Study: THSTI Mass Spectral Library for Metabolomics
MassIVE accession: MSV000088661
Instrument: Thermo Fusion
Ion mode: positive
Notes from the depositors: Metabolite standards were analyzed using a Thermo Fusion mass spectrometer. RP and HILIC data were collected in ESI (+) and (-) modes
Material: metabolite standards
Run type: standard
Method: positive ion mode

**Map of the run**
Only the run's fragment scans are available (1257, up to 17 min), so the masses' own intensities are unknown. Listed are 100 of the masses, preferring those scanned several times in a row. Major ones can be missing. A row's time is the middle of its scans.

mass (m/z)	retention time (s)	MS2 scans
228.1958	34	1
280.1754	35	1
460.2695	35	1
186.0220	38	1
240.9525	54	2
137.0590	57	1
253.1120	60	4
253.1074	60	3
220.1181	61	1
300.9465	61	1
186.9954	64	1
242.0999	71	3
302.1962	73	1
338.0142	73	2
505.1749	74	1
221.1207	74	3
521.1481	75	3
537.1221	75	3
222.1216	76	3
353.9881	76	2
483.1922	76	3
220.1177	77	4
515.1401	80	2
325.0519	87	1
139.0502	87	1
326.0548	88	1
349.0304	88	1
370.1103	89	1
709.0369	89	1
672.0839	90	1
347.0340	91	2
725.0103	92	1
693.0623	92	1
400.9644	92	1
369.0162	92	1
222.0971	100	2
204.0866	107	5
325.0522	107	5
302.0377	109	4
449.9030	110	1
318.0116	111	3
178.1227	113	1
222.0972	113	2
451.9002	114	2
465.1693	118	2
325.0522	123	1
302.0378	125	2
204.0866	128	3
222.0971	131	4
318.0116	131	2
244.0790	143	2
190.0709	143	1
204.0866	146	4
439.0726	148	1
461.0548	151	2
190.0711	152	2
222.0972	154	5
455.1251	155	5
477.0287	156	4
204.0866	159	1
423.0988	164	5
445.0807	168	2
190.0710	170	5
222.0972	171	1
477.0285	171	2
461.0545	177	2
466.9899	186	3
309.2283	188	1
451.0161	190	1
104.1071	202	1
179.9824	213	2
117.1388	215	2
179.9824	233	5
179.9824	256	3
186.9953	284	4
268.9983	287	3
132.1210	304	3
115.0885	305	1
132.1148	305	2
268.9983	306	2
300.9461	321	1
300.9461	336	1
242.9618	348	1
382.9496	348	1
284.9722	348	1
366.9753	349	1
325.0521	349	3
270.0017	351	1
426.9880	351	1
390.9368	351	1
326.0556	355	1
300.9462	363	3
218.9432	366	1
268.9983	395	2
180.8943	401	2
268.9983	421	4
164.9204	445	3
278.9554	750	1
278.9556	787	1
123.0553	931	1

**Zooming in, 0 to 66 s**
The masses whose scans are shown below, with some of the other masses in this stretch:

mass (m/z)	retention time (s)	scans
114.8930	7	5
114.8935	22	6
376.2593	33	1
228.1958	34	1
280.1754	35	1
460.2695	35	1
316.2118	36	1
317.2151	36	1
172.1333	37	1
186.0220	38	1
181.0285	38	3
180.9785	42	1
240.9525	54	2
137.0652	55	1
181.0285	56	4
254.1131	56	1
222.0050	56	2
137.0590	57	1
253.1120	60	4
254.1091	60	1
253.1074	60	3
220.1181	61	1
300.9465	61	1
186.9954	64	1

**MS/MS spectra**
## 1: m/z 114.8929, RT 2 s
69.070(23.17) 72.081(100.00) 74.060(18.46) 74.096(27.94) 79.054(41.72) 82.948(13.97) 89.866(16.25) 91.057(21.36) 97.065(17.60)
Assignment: No annotation.

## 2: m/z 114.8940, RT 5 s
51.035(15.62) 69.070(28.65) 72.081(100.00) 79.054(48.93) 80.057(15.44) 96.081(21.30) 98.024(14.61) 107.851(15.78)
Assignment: Unassigned.

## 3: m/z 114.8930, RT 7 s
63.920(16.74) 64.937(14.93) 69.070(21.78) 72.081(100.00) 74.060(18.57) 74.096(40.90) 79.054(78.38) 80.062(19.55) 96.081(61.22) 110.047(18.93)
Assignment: No confident match or formula.

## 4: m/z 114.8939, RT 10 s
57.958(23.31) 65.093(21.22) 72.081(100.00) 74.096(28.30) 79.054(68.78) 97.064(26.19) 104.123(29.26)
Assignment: Unassigned.

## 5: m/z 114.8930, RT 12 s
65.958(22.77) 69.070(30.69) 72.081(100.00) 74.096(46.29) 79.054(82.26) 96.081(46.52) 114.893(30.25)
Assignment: Unassigned.

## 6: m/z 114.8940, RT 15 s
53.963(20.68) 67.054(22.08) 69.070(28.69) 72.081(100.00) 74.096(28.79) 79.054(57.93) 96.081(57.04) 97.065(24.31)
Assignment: Not annotated.

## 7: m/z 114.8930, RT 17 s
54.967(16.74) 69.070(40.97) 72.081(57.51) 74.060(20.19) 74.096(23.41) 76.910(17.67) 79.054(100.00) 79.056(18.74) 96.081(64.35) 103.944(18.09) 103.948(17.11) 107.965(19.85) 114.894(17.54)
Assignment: No annotation.

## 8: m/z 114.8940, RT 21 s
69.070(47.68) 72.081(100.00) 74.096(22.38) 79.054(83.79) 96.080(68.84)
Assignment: Unassigned.

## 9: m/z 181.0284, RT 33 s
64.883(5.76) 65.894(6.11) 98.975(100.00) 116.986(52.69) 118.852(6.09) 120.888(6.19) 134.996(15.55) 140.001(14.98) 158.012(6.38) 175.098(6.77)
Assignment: Probably not a sample metabolite as such: calcium adduct ion, CaC6H9N2O2+. (p = 0.89)

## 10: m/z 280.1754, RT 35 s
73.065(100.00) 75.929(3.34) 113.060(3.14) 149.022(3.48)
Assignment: The ion is C12H26NO6+. (p = 0.99).
Annotated peaks: 73.065 C4H9O+

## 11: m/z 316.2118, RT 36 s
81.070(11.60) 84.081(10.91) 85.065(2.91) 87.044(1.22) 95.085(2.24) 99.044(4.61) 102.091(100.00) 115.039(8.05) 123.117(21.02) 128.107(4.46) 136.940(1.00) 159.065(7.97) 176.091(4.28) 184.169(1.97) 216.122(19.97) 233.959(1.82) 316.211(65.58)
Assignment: Ion C16H30NO5+, likely [M+H]+ of C16H29NO5; structure open. (p = 0.88).
Structure candidates for C16H29NO5 [M+H]+, most likely first: 0.11 COC(=O)CCC(=O)OCCN1C(C)(C)CC(O)CC1(C)C; 0.03 CC1(C)CC(OC(=O)CCCC(=O)O)CC(C)(C)N1CCO (in silico); 0.03 COC(=O)CCC(=O)OC1CC(C)(C)N(CCO)C(C)(C)C1 (in silico); 0.83 something else
Annotated peaks: 81.070 C6H9+; 84.081 C5H10N+; 99.044 C5H7O2+; 102.091 C5H12NO+; 115.039 C5H7O3+; 123.117 C9H15+ (C7H15NO5 lost); 128.107 C7H14NO+ (C9H16O4 lost); 159.065 C7H11O4+ (C9H19NO lost); 176.091 C7H14NO4+ (C9H16O lost); 216.122 C10H18NO4+ (C6H12O lost); 316.211 precursor

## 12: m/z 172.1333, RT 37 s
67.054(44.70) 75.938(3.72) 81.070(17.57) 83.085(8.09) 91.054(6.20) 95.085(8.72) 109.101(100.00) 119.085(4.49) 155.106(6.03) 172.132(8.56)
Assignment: The ion is C9H18NO2+. (p = 1.00).
Annotated peaks: 67.054 C5H7+ (C4H11NO2 lost); 81.070 C6H9+ (C3H9NO2 lost); 83.085 C6H11+ (C3H7NO2 lost); 91.054 C7H7+; 95.085 C7H11+ (C2H7NO2 lost); 109.101 C8H13+ (CH5NO2 lost); 119.085 C9H11+ (2 H2O + NH3 lost); 155.106 C9H15O2+ (NH3 lost); 172.132 precursor

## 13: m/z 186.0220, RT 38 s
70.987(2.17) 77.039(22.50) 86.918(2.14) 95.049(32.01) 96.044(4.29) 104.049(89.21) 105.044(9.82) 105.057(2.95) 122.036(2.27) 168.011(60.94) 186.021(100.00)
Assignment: Ion C7H8NO3S+, likely [M+H]+ of C7H7NO3S; structure open. (p = 0.74).
Structure candidates for C7H7NO3S [M+H]+, most likely first: 0.11 C=Nc1ccccc1S(=O)(=O)O (in silico); 0.03 2-methanimidoylbenzenesulfonic acid, N=Cc1ccccc1S(=O)(=O)O; 0.86 something else
Annotated peaks: 77.039 C6H5+ (CH3NO3S lost); 95.049 C6H7O+ (CHNO2S lost); 96.044 C5H6NO+ (C2H2O2S lost); 104.049 C7H6N+ (H2O3S lost); 168.011 C7H6NO2S+ (H2O lost); 186.021 precursor

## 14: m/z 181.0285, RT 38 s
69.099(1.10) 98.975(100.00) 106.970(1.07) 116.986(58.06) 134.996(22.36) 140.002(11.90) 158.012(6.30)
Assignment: Probably not a sample metabolite as such: calcium adduct ion, CaC6H9N2O2+. (p = 0.89)

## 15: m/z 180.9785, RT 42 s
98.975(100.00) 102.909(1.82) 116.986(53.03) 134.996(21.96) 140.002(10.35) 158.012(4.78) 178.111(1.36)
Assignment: Likely inorganic or metal-containing ion. (p = 0.80)

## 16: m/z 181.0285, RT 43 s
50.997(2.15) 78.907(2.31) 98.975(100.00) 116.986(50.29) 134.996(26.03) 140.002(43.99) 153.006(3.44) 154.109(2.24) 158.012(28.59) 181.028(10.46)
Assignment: Probably not a sample metabolite as such: calcium adduct ion, CaC6H9N2O2+. (p = 0.89)

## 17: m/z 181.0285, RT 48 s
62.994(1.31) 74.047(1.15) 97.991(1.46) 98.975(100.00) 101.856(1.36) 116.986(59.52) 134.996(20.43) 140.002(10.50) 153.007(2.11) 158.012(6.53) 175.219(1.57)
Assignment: Probably not a sample metabolite as such: calcium adduct ion, CaC6H9N2O2+. (p = 0.89)

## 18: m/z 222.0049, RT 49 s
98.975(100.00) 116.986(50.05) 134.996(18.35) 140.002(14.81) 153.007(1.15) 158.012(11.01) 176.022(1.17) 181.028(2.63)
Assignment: Probably not a sample metabolite as such: calcium adduct ion, CaC6H9NO4Na+. (p = 0.94)

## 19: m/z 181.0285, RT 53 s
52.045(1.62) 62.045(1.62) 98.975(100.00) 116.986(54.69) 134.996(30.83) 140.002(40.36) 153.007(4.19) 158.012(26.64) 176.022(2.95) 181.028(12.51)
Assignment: Probably not a sample metabolite as such: calcium adduct ion, CaC6H9N2O2+. (p = 0.89)

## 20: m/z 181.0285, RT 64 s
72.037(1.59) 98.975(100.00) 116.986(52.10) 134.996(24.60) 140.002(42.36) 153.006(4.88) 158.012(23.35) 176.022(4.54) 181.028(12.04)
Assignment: Probably not a sample metabolite as such: calcium adduct ion, CaC6H9N2O2+. (p = 0.89)

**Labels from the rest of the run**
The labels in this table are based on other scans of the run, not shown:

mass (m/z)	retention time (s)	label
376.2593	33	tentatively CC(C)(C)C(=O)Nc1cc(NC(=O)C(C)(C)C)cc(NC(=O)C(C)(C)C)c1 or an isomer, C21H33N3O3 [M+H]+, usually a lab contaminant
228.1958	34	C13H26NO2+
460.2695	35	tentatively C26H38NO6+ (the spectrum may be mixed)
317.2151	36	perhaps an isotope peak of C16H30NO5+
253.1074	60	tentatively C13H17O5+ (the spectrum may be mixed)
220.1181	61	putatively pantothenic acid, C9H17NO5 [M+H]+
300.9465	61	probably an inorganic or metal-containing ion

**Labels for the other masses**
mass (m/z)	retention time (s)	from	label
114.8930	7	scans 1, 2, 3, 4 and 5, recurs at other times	not assigned (perhaps background, or a peak's tail)
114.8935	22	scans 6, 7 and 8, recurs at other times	not assigned (perhaps background, or a peak's tail)
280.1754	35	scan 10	C12H26NO6+
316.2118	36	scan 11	probably C16H29NO5 [M+H]+
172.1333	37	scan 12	C9H18NO2+
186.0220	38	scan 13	probably C7H7NO3S [M+H]+
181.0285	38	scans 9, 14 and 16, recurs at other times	probably a calcium adduct ion (perhaps background, or a peak's tail)
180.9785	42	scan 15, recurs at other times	probably an inorganic or metal-containing ion (perhaps background, or a peak's tail)
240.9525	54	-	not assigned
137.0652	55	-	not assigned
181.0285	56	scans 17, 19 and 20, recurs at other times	probably a calcium adduct ion (perhaps background, or a peak's tail)
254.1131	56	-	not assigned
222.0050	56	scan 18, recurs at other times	probably a calcium adduct ion (perhaps background, or a peak's tail)
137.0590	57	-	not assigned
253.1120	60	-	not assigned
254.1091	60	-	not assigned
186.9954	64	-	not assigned